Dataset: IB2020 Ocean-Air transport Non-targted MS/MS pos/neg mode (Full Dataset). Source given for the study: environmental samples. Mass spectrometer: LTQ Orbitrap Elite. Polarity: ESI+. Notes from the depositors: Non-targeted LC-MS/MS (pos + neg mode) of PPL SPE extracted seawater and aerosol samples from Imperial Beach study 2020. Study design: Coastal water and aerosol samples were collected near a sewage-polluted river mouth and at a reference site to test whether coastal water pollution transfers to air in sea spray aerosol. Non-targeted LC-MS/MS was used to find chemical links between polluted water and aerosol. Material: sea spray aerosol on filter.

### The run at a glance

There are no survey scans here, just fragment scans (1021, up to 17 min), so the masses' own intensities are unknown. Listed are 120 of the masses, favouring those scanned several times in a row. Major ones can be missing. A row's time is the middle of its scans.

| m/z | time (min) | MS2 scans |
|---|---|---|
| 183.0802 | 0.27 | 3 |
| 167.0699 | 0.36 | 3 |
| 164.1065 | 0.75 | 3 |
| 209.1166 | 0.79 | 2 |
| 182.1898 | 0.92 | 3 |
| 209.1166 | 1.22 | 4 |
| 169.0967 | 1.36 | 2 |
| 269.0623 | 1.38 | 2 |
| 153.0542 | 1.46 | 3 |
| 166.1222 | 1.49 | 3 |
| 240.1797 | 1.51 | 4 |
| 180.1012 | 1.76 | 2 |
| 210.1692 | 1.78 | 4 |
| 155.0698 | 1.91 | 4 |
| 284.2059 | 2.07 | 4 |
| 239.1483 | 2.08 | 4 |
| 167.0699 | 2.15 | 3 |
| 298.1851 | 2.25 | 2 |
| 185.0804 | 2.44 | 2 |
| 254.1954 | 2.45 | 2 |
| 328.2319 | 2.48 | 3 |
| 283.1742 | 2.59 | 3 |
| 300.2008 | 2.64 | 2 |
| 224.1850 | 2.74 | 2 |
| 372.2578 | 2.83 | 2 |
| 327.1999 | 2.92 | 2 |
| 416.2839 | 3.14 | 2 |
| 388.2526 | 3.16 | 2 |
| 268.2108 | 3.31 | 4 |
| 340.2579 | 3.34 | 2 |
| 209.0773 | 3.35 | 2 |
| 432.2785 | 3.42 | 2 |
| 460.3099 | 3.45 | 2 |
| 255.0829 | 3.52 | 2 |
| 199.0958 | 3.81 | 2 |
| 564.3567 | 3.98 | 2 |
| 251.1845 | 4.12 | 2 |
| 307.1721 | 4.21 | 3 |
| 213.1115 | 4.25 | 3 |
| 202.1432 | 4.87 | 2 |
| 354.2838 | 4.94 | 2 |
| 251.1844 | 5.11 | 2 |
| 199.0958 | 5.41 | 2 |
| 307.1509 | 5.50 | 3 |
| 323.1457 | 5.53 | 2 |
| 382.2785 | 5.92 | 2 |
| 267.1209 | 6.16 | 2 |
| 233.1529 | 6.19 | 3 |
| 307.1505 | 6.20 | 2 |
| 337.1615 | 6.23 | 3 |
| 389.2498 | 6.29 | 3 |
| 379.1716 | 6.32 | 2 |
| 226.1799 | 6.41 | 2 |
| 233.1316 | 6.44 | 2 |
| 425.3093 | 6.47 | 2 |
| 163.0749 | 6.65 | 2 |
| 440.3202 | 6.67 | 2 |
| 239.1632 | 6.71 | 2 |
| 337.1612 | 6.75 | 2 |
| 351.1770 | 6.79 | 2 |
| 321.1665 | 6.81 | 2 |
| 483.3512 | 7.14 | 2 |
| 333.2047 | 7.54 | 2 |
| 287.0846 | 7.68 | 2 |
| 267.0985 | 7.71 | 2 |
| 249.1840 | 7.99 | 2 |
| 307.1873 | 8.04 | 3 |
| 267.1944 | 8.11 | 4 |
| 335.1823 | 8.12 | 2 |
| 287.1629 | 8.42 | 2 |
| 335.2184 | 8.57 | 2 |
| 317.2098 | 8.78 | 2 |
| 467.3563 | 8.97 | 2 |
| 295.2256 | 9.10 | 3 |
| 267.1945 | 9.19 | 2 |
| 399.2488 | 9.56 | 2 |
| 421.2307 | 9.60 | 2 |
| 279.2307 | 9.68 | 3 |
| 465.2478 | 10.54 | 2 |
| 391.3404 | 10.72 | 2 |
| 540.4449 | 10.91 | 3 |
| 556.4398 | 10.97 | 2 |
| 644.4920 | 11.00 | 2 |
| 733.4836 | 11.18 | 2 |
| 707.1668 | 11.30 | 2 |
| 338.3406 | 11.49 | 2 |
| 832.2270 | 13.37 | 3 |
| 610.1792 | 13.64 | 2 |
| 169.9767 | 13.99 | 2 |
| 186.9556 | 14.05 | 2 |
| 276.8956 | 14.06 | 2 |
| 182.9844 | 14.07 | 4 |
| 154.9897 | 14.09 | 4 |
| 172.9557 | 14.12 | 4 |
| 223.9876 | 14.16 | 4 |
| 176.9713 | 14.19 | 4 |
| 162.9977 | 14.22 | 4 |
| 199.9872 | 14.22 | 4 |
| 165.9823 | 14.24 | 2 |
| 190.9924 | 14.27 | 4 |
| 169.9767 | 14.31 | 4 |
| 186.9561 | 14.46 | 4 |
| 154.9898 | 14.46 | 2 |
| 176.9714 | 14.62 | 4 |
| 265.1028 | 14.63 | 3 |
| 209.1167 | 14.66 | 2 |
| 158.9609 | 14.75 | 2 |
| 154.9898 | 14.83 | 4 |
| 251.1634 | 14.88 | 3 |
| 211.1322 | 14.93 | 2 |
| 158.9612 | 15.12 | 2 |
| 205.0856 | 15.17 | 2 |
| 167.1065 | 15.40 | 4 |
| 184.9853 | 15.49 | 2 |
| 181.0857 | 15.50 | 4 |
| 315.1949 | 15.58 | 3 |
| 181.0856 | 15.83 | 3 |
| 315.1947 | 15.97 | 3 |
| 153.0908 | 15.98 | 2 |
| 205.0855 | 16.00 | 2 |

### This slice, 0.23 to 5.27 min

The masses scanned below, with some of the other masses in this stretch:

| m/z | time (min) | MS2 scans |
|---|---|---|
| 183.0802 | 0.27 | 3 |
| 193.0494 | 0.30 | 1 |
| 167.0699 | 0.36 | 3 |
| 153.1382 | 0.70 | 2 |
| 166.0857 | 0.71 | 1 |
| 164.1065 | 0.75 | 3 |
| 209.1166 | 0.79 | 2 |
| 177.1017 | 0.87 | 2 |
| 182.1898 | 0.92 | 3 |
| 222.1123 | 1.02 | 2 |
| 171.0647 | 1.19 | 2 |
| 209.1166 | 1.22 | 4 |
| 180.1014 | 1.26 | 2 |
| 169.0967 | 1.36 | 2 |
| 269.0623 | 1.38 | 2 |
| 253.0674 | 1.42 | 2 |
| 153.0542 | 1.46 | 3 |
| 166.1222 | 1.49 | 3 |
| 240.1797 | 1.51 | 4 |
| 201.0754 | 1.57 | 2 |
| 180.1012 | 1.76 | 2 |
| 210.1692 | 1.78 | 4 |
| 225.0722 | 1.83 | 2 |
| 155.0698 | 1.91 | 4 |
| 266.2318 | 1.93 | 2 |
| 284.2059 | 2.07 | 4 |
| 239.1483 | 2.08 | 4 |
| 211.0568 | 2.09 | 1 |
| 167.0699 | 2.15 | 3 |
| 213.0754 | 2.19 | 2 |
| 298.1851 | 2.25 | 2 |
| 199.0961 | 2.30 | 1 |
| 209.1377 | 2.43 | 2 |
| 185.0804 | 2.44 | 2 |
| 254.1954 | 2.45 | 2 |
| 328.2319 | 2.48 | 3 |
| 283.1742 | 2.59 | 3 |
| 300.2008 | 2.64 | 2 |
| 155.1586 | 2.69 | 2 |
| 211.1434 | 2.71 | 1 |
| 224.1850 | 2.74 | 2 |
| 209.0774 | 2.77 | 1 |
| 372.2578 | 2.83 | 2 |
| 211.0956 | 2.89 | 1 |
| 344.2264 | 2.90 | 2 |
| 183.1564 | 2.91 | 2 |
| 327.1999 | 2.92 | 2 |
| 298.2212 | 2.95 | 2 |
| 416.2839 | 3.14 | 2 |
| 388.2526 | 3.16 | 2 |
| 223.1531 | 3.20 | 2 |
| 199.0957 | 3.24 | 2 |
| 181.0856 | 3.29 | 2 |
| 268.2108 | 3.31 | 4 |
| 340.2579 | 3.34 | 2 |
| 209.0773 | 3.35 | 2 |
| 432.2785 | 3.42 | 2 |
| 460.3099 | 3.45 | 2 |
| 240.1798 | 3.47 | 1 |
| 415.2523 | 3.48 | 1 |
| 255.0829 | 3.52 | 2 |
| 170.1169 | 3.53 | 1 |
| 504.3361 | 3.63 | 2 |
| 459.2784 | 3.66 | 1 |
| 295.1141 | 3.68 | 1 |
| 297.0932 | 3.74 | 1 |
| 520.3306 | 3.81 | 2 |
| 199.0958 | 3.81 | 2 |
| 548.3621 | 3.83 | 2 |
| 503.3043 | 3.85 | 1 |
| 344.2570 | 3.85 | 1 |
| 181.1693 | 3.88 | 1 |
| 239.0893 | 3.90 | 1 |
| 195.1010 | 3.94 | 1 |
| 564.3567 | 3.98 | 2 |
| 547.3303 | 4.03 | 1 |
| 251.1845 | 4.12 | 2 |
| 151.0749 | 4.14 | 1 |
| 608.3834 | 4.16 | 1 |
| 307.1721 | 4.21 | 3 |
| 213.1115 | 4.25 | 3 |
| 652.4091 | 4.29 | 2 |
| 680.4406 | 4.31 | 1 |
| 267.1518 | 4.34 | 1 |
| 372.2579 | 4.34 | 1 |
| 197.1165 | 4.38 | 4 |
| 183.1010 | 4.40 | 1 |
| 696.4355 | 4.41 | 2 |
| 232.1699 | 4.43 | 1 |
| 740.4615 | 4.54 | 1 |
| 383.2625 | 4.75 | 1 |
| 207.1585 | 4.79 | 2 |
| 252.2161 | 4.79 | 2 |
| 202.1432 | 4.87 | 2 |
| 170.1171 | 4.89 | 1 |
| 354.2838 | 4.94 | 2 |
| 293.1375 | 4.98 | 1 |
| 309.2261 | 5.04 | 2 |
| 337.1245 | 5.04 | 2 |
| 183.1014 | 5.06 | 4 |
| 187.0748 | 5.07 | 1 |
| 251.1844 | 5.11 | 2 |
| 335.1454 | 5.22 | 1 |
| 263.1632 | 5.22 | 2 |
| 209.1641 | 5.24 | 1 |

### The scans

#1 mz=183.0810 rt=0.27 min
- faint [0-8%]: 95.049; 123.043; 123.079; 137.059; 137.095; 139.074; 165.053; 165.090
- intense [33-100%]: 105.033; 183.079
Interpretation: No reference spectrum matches. Formula: undetermined. Small ions: 137.095 C9H13O+.

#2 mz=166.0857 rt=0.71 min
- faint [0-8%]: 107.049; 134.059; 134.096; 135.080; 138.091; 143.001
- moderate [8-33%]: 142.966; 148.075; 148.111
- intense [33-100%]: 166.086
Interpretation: C9H12NO2+; most likely C9H11NO2 as [M+H]+. No structure assigned.

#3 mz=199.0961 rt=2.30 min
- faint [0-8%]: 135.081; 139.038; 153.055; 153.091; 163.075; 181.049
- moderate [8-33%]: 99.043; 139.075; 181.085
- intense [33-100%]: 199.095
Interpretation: C10H15O4+; most likely C10H14O4 as [M+H]+. No structure assigned.
Peak assignments: m/z 99.043 C5H7O2+; m/z 135.081 C9H11O+ (loss of CH2O2 + H2O); m/z 139.038 C7H7O3+ (loss of C3H8O); m/z 139.075 C8H11O2+ (loss of C2H4O2); m/z 153.055 C8H9O3+ (loss of C2H6O); m/z 153.091 C9H13O2+ (loss of CH2O2); m/z 163.075 C10H11O2+ (loss of 2 H2O); m/z 181.085 C10H13O3+ (loss of H2O); m/z 199.095 C10H15O4+ (precursor)
Structure candidates for C10H14O4 [M+H]+, most likely first: 1-(2-methyl-5-oxooxolan-2-yl)pentane-1,4-dione, CC(=O)CCC(=O)C1(C)CCC(=O)O1, p=0.20; something else, p=0.80

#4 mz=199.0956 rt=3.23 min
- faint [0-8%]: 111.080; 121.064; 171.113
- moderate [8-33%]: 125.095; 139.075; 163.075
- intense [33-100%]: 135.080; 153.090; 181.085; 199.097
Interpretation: C10H15O4+; most likely C10H14O4 as [M+H]+. No structure assigned.
Peak assignments: m/z 111.080 C7H11O+ (loss of C3H4O3); m/z 121.064 C8H9O+ (loss of C2H6O3); m/z 125.095 C8H13O+ (loss of C2H2O3); m/z 135.080 C9H11O+ (loss of CH2O2 + H2O); m/z 139.075 C8H11O2+ (loss of C2H4O2); m/z 153.090 C9H13O2+ (loss of CH2O2); m/z 163.075 C10H11O2+ (loss of 2 H2O); m/z 181.085 C10H13O3+ (loss of H2O); m/z 199.097 C10H15O4+ (precursor)

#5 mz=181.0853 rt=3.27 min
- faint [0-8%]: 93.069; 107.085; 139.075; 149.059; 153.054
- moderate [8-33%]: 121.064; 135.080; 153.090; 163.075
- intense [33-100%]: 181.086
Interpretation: Elutes with scan 4, and together they fit one molecule, C10H14O4, as [M+H]+ there and [M+H-H2O]+ here. So this ion is probably C10H13O3+.
Peak assignments: m/z 93.069 C7H9+ (loss of C3H4O3); m/z 107.085 C8H11+ (loss of C2H2O3); m/z 121.064 C8H9O+ (loss of C2H4O2); m/z 135.080 C9H11O+ (loss of CH2O2); m/z 139.075 C8H11O2+ (loss of C2H2O); m/z 149.059 C9H9O2+ (loss of CH4O); m/z 153.054 C8H9O3+ (loss of C2H4); m/z 153.090 C9H13O2+ (loss of CO); m/z 163.075 C10H11O2+ (loss of H2O); m/z 181.086 C10H13O3+ (precursor)

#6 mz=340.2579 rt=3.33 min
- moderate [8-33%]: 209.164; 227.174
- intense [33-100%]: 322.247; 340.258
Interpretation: Likely O=C1CCCCCNC(=O)CCCCCNC(=O)CCCCCN1 (C18H33N3O3, [M+H]+).
Peak assignments: m/z 209.164 C12H21N2O+; m/z 227.174 C12H23N2O2+; m/z 322.247 C18H32N3O2+ (loss of H2O); m/z 340.258 C18H34N3O3+ (precursor)
Structure candidates for C18H33N3O3 [M+H]+, most likely first: O=C1CCCCCNC(=O)CCCCCNC(=O)CCCCCN1, p=0.75; something else, p=0.25

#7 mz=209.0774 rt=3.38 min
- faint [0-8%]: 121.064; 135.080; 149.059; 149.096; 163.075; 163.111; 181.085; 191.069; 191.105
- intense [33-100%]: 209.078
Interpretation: Tentative composition C9H14NaO4+. Possibly formed in the source.

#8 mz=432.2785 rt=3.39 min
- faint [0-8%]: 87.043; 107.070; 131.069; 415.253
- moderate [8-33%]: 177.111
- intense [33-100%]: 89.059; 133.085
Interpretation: Likely Nonaethylene glycol, OCCOCCOCCOCCOCCOCCOCCOCCOCCO (C18H38O10, [M+NH4]+).
Peak assignments: m/z 87.043 C4H7O2+; m/z 89.059 C4H9O2+ (piece *CCOCCO); m/z 107.070 C4H11O3+ (piece *OCCOCCO); m/z 133.085 C6H13O3+ (piece *CCOCCOCCO); m/z 177.111 C8H17O4+ (piece *CCOCCOCCOCCO); m/z 415.253 C18H39O10+ (loss of NH3)
Structure candidates for C18H38O10 [M+NH4]+, most likely first: Nonaethylene glycol, OCCOCCOCCOCCOCCOCCOCCOCCOCCO, p=0.88; something else, p=0.12

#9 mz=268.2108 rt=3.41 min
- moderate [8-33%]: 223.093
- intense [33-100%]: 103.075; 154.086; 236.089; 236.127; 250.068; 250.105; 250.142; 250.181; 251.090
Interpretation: Tentative composition C12H30NO5+.

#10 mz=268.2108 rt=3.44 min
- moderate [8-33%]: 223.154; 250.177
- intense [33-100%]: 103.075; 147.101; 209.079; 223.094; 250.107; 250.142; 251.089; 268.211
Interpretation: Tentative composition C12H30NO5+.

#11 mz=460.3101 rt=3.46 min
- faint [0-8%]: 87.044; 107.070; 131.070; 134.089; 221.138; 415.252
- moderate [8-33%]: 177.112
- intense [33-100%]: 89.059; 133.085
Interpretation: [M+NH4]+ of C20H42O10; best candidate, uncertain: PEG-10EO, CCOCCOCCOCCOCCOCCOCCOCCOCCOCCO.
Peak assignments: m/z 89.059 C4H9O2+; m/z 107.070 C4H11O3+; m/z 133.085 C6H13O3+; m/z 177.112 C8H17O4+; m/z 415.252 C18H39O10+ (loss of C2H7N)
Structure candidates for C20H42O10 [M+NH4]+, most likely first: PEG-10EO, CCOCCOCCOCCOCCOCCOCCOCCOCCOCCO, p=0.55; something else, p=0.45

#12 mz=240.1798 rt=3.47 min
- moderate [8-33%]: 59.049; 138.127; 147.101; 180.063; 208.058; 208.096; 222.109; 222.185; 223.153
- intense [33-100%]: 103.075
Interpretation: Composition C10H26NO5+; not identified further.
Peak assignments: m/z 59.049 C3H7O+; m/z 103.075 C5H11O2+; m/z 147.101 C7H15O3+; m/z 223.153 C10H23O5+ (loss of NH3)

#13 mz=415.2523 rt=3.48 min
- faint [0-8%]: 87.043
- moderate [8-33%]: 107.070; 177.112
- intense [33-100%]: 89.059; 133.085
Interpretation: Elutes with scan 8, and together they fit one molecule, C18H38O10, as [M+NH4]+ there and [M+H]+ here. Tentative: Nonaethylene glycol (C18H38O10, [M+H]+), OCCOCCOCCOCCOCCOCCOCCOCCOCCO, or a close isomer.
Peak assignments: m/z 87.043 C4H7O2+; m/z 89.059 C4H9O2+; m/z 107.070 C4H11O3+; m/z 133.085 C6H13O3+; m/z 177.112 C8H17O4+

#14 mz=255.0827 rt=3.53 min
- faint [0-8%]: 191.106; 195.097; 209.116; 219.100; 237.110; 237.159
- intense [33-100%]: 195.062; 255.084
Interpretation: C10H16NaO6+; most likely C10H16O6 as [M+Na]+. No structure assigned.
Peak assignments: m/z 195.062 C8H12NaO4+ (loss of C2H4O2); m/z 255.084 C10H16NaO6+ (precursor)
Structure candidates for C10H16O6 [M+Na]+, most likely first: 4-acetyloxyoctanedioic acid, CC(=O)OC(CCCC(=O)O)CCC(=O)O, p=0.09; 3-(2-acetyloxypropan-2-yl)pentanedioic acid, CC(=O)OC(C)(C)C(CC(=O)O)CC(=O)O, p=0.04; something else, p=0.87

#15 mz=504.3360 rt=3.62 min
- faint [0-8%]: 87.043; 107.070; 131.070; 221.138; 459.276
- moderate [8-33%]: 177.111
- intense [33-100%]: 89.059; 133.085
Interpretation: [M+NH4]+ of C22H46O11; best candidate, uncertain: CCOCCOCCOCCOCCOCCOCCOCCOCCOCCOCCO.
Peak assignments: m/z 87.043 C4H7O2+; m/z 89.059 C4H9O2+; m/z 107.070 C4H11O3+; m/z 131.070 C6H11O3+; m/z 133.085 C6H13O3+; m/z 177.111 C8H17O4+; m/z 221.138 C10H21O5+
Structure candidates for C22H46O11 [M+NH4]+, most likely first: CCOCCOCCOCCOCCOCCOCCOCCOCCOCCOCCO, p=0.64; OCCOCCOCCOCCOCCCCOCCOCCOCCOCCOCCO, p=0.03; something else, p=0.33

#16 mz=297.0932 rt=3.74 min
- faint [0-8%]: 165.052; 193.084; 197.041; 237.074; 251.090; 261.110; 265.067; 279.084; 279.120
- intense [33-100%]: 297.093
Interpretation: C12H18NaO7+; most likely C12H18O7 as [M+Na]+. No structure assigned.
Peak assignments: m/z 165.052 C7H10NaO3+; m/z 193.084 C9H14NaO3+; m/z 197.041 C7H10NaO5+; m/z 265.067 C11H14NaO6+ (loss of CH4O); m/z 297.093 C12H18NaO7+ (precursor)

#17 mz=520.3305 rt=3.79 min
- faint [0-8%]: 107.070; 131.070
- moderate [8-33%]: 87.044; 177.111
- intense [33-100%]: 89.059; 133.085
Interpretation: Putatively undecaethylene glycol (C22H46O12, [M+NH4]+): OCCOCCOCCOCCOCCOCCOCCOCCOCCOCCOCCO.
Peak assignments: m/z 87.044 C4H7O2+; m/z 89.059 C4H9O2+ (piece *CCOCCO); m/z 131.070 C6H11O3+; m/z 133.085 C6H13O3+ (piece *CCOCCOCCO); m/z 177.111 C8H17O4+ (piece *CCOCCOCCOCCO)

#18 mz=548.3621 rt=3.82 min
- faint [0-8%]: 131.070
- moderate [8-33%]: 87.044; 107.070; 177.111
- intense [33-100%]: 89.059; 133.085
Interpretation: C24H54NO12+; most likely C24H50O12 as [M+NH4]+. No structure assigned. Likely class: Organooxygen compounds.
Peak assignments: m/z 87.044 C4H7O2+; m/z 89.059 C4H9O2+; m/z 107.070 C4H11O3+; m/z 131.070 C6H11O3+; m/z 133.085 C6H13O3+; m/z 177.111 C8H17O4+
Structure candidates for C24H50O12 [M+NH4]+, most likely first: CCOCCOCCOCCOCCOCCOCCOCCOCCOCCOCCOCCO (in silico), p=0.13; something else, p=0.87

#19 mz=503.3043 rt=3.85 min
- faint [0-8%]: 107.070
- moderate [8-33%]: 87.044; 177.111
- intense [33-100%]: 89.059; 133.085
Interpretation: Comes out with scan 17, and the two masses fit one molecule, C22H46O12, as [M+NH4]+ there and [M+H]+ here. [M+H]+, C22H46O12, OCCOCCOCCOCCOCCOCCOCCOCCOCCOCCOCCO, undecaethylene glycol [level 2] No standard was run, so an isomer is possible.
Peak assignments: m/z 87.044 C4H7O2+; m/z 89.059 C4H9O2+ (piece *CCOCCO); m/z 107.070 C4H11O3+ (piece *OCCOCCO); m/z 133.085 C6H13O3+ (piece *CCOCCOCCO); m/z 177.111 C8H17O4+ (piece *CCOCCOCCOCCO)

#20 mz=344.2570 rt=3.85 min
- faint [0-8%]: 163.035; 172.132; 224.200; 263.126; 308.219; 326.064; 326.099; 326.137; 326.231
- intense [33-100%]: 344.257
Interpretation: Tentative composition C22H34NO2+.

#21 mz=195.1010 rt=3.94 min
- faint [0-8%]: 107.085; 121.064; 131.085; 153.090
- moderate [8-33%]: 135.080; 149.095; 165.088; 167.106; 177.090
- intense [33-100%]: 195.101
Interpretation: C11H15O3+; most likely C11H14O3 as [M+H]+. No structure assigned.
Peak assignments: m/z 107.085 C8H11+ (loss of C3H4O3); m/z 121.064 C8H9O+ (loss of C3H6O2); m/z 131.085 C10H11+ (loss of CH2O2 + H2O); m/z 135.080 C9H11O+ (loss of C2H4O2); m/z 149.095 C10H13O+ (loss of CH2O2); m/z 153.090 C9H13O2+ (loss of C2H2O); m/z 167.106 C10H15O2+ (loss of CO); m/z 177.090 C11H13O2+ (loss of H2O); m/z 195.101 C11H15O3+ (precursor)

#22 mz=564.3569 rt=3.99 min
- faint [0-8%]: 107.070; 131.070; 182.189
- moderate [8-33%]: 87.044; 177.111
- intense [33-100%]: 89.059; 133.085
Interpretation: Formula C24H50O13, ion [M+NH4]+. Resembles dodecaethylene glycol (OCCOCCOCCOCCOCCOCCOCCOCCOCCOCCOCCOCCO) but not peak for peak; possibly an isomer.
Peak assignments: m/z 87.044 C4H7O2+; m/z 89.059 C4H9O2+; m/z 131.070 C6H11O3+; m/z 133.085 C6H13O3+; m/z 177.111 C8H17O4+

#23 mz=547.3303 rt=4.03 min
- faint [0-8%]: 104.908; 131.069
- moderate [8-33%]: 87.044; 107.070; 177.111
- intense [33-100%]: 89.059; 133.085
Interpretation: Comes out with scan 22, and the two masses fit one molecule, C24H50O13, as [M+NH4]+ there and [M+H]+ here. Likely dodecaethylene glycol, OCCOCCOCCOCCOCCOCCOCCOCCOCCOCCOCCOCCO (C24H50O13, [M+H]+).
Peak assignments: m/z 87.044 C4H7O2+; m/z 89.059 C4H9O2+ (piece *CCOCCO); m/z 107.070 C4H11O3+ (piece *OCCOCCO); m/z 133.085 C6H13O3+ (piece *CCOCCOCCO); m/z 177.111 C8H17O4+ (piece *CCOCCOCCOCCO)
Structure candidates for C24H50O13 [M+H]+, most likely first: dodecaethylene glycol, OCCOCCOCCOCCOCCOCCOCCOCCOCCOCCOCCOCCO, p=0.83; something else, p=0.17

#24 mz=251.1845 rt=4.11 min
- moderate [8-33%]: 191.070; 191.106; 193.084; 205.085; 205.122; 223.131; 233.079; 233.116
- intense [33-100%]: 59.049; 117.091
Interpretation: Tentatively Tetrapropylene glycol, CC(O)COC(C)COC(C)COC(C)CO or a related isomer (C12H26O5, [M+H]+).
Peak assignments: m/z 59.049 C3H7O+; m/z 117.091 C6H13O2+
Structure candidates for C12H26O5 [M+H]+, most likely first: Tetrapropylene glycol, CC(O)COC(C)COC(C)COC(C)CO, p=0.26; CC(O)COCC(C)OC(C)COCC(C)O, p=0.11; something else, p=0.63

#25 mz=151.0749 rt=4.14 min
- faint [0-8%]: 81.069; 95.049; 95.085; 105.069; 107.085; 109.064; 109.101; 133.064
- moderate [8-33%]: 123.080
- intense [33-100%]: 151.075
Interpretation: Composition C9H11O2+; not identified further.
Peak assignments: m/z 81.069 C6H9+ (loss of C3H2O2); m/z 95.049 C6H7O+ (loss of C3H4O); m/z 95.085 C7H11+ (loss of C2O2); m/z 105.069 C8H9+ (loss of CH2O2); m/z 107.085 C8H11+ (loss of CO2); m/z 109.064 C7H9O+ (loss of C2H2O); m/z 123.080 C8H11O+ (loss of CO); m/z 133.064 C9H9O+ (loss of H2O); m/z 151.075 C9H11O2+ (precursor)

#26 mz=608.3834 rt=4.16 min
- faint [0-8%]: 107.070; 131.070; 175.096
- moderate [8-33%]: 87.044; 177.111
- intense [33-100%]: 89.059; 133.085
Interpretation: Formula C26H54O14, ion [M+NH4]+. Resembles HO-PEG13-OH (O(CCOCCOCCOCCO)CCOCCOCCOCCOCCOCCOCCOCCOCCO) but not peak for peak; possibly an isomer.
Peak assignments: m/z 87.044 C4H7O2+; m/z 89.059 C4H9O2+; m/z 133.085 C6H13O3+; m/z 177.111 C8H17O4+

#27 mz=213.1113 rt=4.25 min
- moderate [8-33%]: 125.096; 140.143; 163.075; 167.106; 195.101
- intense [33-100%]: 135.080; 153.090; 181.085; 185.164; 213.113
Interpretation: Level 4: C11H16O4 | [M+H]+.
Peak assignments: m/z 125.096 C8H13O+ (loss of C3H4O3); m/z 135.080 C9H11O+ (loss of C2H6O3); m/z 153.090 C9H13O2+ (loss of C2H4O2); m/z 163.075 C10H11O2+; m/z 167.106 C10H15O2+ (loss of CH2O2); m/z 181.085 C10H13O3+ (loss of CH4O); m/z 195.101 C11H15O3+ (loss of H2O); m/z 213.113 C11H17O4+ (precursor)

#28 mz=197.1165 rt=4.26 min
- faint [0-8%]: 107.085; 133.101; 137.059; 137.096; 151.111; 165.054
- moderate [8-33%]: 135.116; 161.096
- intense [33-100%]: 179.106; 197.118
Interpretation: Likely Loliolide, CC1(C)CC(O)CC2(C)OC(=O)C=C12 or a close isomer (C11H16O3, [M+H]+). Likely class: Benzofurans.
Peak assignments: m/z 107.085 C8H11+ (loss of C3H6O3); m/z 133.101 C10H13+ (loss of CH2O2 + H2O); m/z 135.116 C10H15+ (loss of CH2O3); m/z 137.059 C8H9O2+ (loss of C3H8O); m/z 137.096 C9H13O+ (loss of C2H4O2); m/z 151.111 C10H15O+ (loss of CH2O2); m/z 161.096 C11H13O+ (loss of 2 H2O); m/z 179.106 C11H15O2+ (loss of H2O); m/z 197.118 C11H17O3+ (precursor)
Structure candidates for C11H16O3 [M+H]+, most likely first: Loliolide, CC1(C)CC(O)CC2(C)OC(=O)C=C12, p=0.43; something else, p=0.57

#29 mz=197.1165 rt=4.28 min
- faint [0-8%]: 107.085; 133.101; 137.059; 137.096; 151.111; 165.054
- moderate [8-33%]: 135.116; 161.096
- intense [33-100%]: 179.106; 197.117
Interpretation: Likely Loliolide, CC1(C)CC(O)CC2(C)OC(=O)C=C12 or a close isomer (C11H16O3, [M+H]+).
Peak assignments: m/z 107.085 C8H11+ (loss of C3H6O3); m/z 133.101 C10H13+ (loss of CH2O2 + H2O); m/z 135.116 C10H15+ (loss of CH2O3); m/z 137.059 C8H9O2+ (loss of C3H8O); m/z 137.096 C9H13O+ (loss of C2H4O2); m/z 151.111 C10H15O+ (loss of CH2O2); m/z 161.096 C11H13O+ (loss of 2 H2O); m/z 179.106 C11H15O2+ (loss of H2O); m/z 197.117 C11H17O3+ (precursor)
Structure candidates for C11H16O3 [M+H]+, most likely first: Loliolide, CC1(C)CC(O)CC2(C)OC(=O)C=C12, p=0.43; something else, p=0.57

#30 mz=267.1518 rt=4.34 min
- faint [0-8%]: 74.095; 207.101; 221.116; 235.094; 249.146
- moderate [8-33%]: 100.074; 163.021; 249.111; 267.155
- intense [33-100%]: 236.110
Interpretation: C14H23N2OS+; most likely C14H22N2OS as [M+H]+. No structure assigned.
Peak assignments: m/z 236.110 C13H18NOS+ (loss of CH5N); m/z 267.155 C14H23N2OS+ (precursor)

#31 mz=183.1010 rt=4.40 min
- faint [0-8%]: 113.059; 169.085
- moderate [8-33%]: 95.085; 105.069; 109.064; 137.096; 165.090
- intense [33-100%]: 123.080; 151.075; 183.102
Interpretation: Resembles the [M+H-H2O]+ spectrum of Vanylglycol (COc1cc(C(O)CO)ccc1O, m/z 167.0703); the precursor differs by +CH4. (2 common, 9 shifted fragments) That gives C10H15O3+. The link is tentative.
Peak assignments: m/z 95.085 C7H11+ (loss of C3H4O3); m/z 109.064 C7H9O+ (loss of C3H6O2); m/z 123.080 C8H11O+ (loss of C2H4O2); m/z 137.096 C9H13O+ (loss of CH2O2); m/z 151.075 C9H11O2+ (loss of CH4O); m/z 165.090 C10H13O2+ (loss of H2O); m/z 169.085 C9H13O3+ (loss of CH2); m/z 183.102 C10H15O3+ (precursor)

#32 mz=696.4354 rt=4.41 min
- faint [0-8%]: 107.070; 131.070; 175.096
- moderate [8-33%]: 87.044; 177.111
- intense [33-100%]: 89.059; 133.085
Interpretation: Likely HO-PEG15-OH, OCCOCCOCCOCCOCCOCCOCCOCCOCCOCCOCCOCCOCCOCCOCCO (C30H62O16, [M+NH4]+).
Peak assignments: m/z 87.044 C4H7O2+; m/z 89.059 C4H9O2+ (piece *CCOCCO); m/z 107.070 C4H11O3+ (piece *OCCOCCO); m/z 131.070 C6H11O3+; m/z 133.085 C6H13O3+ (piece *CCOCCOCCO); m/z 175.096 C8H15O4+; m/z 177.111 C8H17O4+ (piece *CCOCCOCCOCCO)
Structure candidates for C30H62O16 [M+NH4]+, most likely first: HO-PEG15-OH, OCCOCCOCCOCCOCCOCCOCCOCCOCCOCCOCCOCCOCCOCCOCCO, p=0.89; something else, p=0.11

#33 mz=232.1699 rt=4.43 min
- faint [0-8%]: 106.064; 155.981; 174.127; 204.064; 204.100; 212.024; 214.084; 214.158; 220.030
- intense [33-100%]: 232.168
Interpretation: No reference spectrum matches. Formula: undetermined. Precursor loses H2O to 214.158. Small ions: 174.127 C12H16N+, 106.064 C7H8N+.

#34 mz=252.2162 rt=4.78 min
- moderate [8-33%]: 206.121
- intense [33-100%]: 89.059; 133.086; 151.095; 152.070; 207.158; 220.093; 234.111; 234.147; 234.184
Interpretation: Composition C12H30NO4+; not identified further. This scan alone may not settle the call.

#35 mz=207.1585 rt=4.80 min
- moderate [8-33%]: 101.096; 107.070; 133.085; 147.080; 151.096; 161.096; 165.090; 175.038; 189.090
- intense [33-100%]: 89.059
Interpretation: [M+H]+ of C10H22O4; best candidate, uncertain: Triethylene glycol monobutyl ether, CCCCOCCOCCOCCO.
Peak assignments: m/z 89.059 C4H9O2+; m/z 101.096 C6H13O+; m/z 107.070 C4H11O3+; m/z 133.085 C6H13O3+ (loss of C4H10O); m/z 151.096 C6H15O4+ (loss of C4H8)
Structure candidates for C10H22O4 [M+H]+, most likely first: Triethylene glycol monobutyl ether, CCCCOCCOCCOCCO, p=0.64; something else, p=0.36

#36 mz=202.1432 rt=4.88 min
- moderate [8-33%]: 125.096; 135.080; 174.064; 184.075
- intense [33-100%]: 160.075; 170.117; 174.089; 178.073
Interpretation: Tentative composition C10H20NO3+.

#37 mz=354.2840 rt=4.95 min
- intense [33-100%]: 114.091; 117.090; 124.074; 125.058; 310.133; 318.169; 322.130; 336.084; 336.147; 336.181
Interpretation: Composition C17H40NO6+; not identified further. This scan alone may not settle the call.

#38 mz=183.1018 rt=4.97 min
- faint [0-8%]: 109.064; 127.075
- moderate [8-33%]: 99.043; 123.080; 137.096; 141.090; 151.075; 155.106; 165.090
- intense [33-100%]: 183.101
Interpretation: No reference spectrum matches. Formula: undetermined. Precursor loses H2O to 165.090, CO to 155.106, CH4O to 151.075, C2H4O2 to 123.080. Small ions: 165.090 C10H13O2+, 155.106 C9H15O2+, 151.075 C9H11O2+, 141.090 C8H13O2+, 137.096 C9H13O+, 127.075 C7H11O2+, 123.080 C8H11O+, 109.064 C7H9O+, 99.043 C5H7O2+.

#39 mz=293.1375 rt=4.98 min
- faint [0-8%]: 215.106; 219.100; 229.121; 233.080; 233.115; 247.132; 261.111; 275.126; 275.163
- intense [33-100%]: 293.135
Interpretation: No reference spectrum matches. Formula: undetermined. Precursor loses H2O to 275.126, CH4O to 261.111, CH2O2 to 247.132, C2H4O2 to 233.115.

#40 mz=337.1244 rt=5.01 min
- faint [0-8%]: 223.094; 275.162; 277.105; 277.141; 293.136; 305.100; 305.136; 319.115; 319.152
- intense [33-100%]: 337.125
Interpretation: C15H22NaO7+; most likely C15H22O7 as [M+Na]+. No structure assigned.

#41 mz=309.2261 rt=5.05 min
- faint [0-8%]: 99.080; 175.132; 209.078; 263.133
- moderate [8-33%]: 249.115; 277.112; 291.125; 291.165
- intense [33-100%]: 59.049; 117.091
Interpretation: Likely PPG (5), CC(O)COC(C)COC(C)COC(C)COC(C)CO or a close isomer (C15H32O6, [M+H]+). This scan alone may not settle the call.
Peak assignments: m/z 59.049 C3H7O+; m/z 99.080 C6H11O+; m/z 117.091 C6H13O2+; m/z 175.132 C9H19O3+
Structure candidates for C15H32O6 [M+H]+, most likely first: PPG (5), CC(O)COC(C)COC(C)COC(C)COC(C)CO, p=0.43; CC(O)COC(C)COCC(C)OCC(C)OCC(C)O, p=0.07; something else, p=0.50

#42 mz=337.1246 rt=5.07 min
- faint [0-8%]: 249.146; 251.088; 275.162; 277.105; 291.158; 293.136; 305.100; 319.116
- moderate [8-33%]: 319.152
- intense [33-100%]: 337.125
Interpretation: C15H22NaO7+; most likely C15H22O7 as [M+Na]+. No structure assigned.

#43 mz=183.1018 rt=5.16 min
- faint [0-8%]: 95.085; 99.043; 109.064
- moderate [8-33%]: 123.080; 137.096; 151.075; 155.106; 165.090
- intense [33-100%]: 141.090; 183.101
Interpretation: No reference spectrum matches. Formula: undetermined. Precursor loses H2O to 165.090, CO to 155.106, C2H2O to 141.090, C2H4O2 to 123.080. Small ions: 165.090 C10H13O2+, 155.106 C9H15O2+, 151.075 C9H11O2+, 141.090 C8H13O2+, 137.096 C9H13O+, 123.080 C8H11O+, 109.064 C7H9O+, 99.043 C5H7O2+, 95.085 C7H11+.

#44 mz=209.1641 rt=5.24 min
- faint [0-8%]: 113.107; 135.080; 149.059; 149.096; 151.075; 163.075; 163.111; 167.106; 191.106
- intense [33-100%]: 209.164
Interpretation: Tentative composition C12H21N2O+.

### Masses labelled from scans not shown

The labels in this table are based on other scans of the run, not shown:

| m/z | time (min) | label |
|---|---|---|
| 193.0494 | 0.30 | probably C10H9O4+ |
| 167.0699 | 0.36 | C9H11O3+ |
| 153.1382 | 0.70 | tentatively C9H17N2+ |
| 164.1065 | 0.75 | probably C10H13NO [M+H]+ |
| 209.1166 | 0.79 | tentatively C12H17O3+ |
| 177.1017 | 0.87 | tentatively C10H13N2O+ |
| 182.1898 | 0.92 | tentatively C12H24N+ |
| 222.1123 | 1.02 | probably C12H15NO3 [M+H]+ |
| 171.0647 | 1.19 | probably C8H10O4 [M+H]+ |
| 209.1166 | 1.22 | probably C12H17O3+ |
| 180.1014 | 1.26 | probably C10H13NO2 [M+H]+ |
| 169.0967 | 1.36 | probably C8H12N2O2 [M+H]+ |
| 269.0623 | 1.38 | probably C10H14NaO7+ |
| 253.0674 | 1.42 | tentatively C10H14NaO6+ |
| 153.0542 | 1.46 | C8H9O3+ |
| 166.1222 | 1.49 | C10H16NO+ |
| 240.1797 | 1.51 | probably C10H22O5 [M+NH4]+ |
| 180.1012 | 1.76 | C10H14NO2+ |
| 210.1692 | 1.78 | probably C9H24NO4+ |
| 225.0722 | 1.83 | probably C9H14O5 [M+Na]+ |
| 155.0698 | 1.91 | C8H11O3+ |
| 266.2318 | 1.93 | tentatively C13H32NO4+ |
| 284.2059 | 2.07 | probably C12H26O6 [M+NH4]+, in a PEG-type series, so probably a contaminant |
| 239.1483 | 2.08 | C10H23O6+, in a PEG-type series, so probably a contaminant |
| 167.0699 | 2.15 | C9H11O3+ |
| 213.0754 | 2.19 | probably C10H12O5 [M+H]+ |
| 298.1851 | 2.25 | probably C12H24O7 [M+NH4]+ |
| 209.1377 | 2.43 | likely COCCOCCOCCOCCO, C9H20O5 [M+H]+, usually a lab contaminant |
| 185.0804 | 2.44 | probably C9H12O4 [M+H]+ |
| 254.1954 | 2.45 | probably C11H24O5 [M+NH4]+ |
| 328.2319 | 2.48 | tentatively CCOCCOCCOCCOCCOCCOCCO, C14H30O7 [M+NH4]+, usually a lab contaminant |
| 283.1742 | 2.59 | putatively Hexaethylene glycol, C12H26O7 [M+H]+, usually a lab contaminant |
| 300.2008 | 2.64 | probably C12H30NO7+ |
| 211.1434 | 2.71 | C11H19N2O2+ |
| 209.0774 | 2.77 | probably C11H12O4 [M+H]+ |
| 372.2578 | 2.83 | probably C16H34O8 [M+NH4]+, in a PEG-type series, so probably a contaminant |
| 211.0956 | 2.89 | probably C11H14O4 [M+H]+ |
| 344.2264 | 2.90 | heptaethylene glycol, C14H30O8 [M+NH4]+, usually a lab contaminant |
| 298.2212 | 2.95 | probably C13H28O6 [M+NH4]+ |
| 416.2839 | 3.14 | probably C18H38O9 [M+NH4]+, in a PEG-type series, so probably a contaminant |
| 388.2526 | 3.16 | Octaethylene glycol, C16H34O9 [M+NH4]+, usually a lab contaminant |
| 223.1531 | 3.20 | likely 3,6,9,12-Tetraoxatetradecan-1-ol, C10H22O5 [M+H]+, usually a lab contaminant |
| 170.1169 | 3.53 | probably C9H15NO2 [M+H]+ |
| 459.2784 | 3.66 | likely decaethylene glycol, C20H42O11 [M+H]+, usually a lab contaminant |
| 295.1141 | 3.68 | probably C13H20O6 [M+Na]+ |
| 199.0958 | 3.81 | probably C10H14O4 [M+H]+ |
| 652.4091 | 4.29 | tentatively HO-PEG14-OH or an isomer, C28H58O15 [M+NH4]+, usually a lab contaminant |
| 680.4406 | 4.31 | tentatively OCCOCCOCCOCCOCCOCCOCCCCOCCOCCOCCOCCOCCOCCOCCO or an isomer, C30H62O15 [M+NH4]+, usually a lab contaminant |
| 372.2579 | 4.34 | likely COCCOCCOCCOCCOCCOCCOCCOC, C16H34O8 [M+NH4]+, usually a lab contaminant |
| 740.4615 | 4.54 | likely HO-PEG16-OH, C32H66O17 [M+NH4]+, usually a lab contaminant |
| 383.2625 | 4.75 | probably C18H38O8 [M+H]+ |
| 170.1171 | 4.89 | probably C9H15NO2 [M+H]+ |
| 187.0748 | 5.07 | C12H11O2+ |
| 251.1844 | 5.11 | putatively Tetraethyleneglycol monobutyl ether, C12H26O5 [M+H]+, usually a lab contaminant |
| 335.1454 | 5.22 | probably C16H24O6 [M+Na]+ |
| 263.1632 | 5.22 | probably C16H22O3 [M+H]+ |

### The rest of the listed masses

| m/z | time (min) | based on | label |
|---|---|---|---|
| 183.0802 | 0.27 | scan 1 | unknown |
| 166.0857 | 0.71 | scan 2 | probably C9H11NO2 [M+H]+ |
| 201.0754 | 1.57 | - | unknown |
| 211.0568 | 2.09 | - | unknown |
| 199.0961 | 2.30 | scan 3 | probably C10H14O4 [M+H]+ |
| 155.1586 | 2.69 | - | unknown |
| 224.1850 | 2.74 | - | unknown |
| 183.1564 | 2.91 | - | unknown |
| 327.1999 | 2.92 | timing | probably [M+H]+ of the molecule that gives 344.2264 (heptaethylene glycol), usually a lab contaminant |
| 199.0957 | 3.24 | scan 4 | probably C10H14O4 [M+H]+ |
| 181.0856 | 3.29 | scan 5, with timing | probably [M+H-H2O]+ of the molecule that gives 199.0957 (C10H14O4) |
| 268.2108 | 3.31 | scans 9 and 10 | tentatively C12H30NO5+ |
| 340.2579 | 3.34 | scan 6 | likely O=C1CCCCCNC(=O)CCCCCNC(=O)CCCCCN1, C18H33N3O3 [M+H]+, usually a lab contaminant |
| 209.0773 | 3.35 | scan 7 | tentatively C9H14NaO4+ |
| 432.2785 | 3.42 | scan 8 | likely Nonaethylene glycol, C18H38O10 [M+NH4]+, usually a lab contaminant |
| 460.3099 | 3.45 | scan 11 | tentatively PEG-10EO, C20H42O10 [M+NH4]+, usually a lab contaminant |
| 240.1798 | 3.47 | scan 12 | C10H26NO5+ |
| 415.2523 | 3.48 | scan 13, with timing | probably [M+H]+ of the molecule that gives 432.2785 (likely Nonaethylene glycol), usually a lab contaminant |
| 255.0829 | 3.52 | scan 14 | probably C10H16O6 [M+Na]+ |
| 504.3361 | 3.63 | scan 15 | tentatively CCOCCOCCOCCOCCOCCOCCOCCOCCOCCOCCO, C22H46O11 [M+NH4]+, usually a lab contaminant |
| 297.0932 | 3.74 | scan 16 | probably C12H18O7 [M+Na]+ |
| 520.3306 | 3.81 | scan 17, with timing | probably [M+NH4]+ of the molecule that gives 503.3043 (putatively undecaethylene glycol), usually a lab contaminant |
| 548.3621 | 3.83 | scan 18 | probably C24H50O12 [M+NH4]+, in a PEG-type series, so probably a contaminant |
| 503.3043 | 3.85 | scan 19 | putatively undecaethylene glycol, C22H46O12 [M+H]+, usually a lab contaminant |
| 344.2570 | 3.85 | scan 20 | tentatively C22H34NO2+ |
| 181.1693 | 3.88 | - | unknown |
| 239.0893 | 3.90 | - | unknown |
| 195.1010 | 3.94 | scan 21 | probably C11H14O3 [M+H]+ |
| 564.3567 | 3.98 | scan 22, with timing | probably [M+NH4]+ of the molecule that gives 547.3303 (likely dodecaethylene glycol), usually a lab contaminant |
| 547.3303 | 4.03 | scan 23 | likely dodecaethylene glycol, C24H50O13 [M+H]+, usually a lab contaminant |
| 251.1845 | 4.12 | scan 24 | tentatively Tetrapropylene glycol or an isomer, C12H26O5 [M+H]+, usually a lab contaminant |
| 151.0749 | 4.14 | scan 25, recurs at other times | C9H11O2+ (perhaps background, or a peak's tail) |
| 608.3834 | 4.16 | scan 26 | tentatively HO-PEG13-OH or an isomer, C26H54O14 [M+NH4]+, usually a lab contaminant |
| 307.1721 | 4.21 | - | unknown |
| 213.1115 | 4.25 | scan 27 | probably C11H16O4 [M+H]+ |
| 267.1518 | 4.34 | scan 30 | probably C14H22N2OS [M+H]+ |
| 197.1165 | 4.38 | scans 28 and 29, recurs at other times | likely Loliolide or an isomer, C11H16O3 [M+H]+ (perhaps background, or a peak's tail) |
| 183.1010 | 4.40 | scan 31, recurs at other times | C10H15O3+ (perhaps background, or a peak's tail) |
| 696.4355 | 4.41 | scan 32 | likely HO-PEG15-OH, C30H62O16 [M+NH4]+, usually a lab contaminant |
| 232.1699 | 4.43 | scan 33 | unknown |
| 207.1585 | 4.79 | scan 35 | tentatively Triethylene glycol monobutyl ether, C10H22O4 [M+H]+, usually a lab contaminant |
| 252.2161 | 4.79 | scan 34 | probably C12H30NO4+ |
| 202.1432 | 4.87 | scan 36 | tentatively C10H20NO3+ |
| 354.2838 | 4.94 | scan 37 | probably C17H40NO6+ |
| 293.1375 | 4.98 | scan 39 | unknown |
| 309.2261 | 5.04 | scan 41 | likely PPG (5) or an isomer, C15H32O6 [M+H]+, usually a lab contaminant |
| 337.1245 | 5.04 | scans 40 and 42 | probably C15H22O7 [M+Na]+ |
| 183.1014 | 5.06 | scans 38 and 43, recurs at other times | unknown (perhaps background, or a peak's tail) |
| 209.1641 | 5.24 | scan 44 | tentatively C12H21N2O+ |

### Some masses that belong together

- At 2.90 min, 2 masses probably come from one molecule, heptaethylene glycol (C14H30O8), usually a lab contaminant: 344.2264 [M+NH4]+ and 327.1999 [M+H]+.
- At 3.24 min, 2 masses probably come from one molecule, C10H14O4: 199.0957 [M+H]+ and 181.0856 [M+H-H2O]+.
- At 3.42 min, 2 masses probably come from one molecule, likely Nonaethylene glycol (C18H38O10), usually a lab contaminant: 432.2785 [M+NH4]+ and 415.2523 [M+H]+.
- At 3.85 min, 2 masses probably come from one molecule, putatively undecaethylene glycol (C22H46O12), usually a lab contaminant: 503.3043 [M+H]+ and 520.3306 [M+NH4]+.
- At 4.03 min, 2 masses probably come from one molecule, likely dodecaethylene glycol (C24H50O13), usually a lab contaminant: 547.3303 [M+H]+ and 564.3567 [M+NH4]+.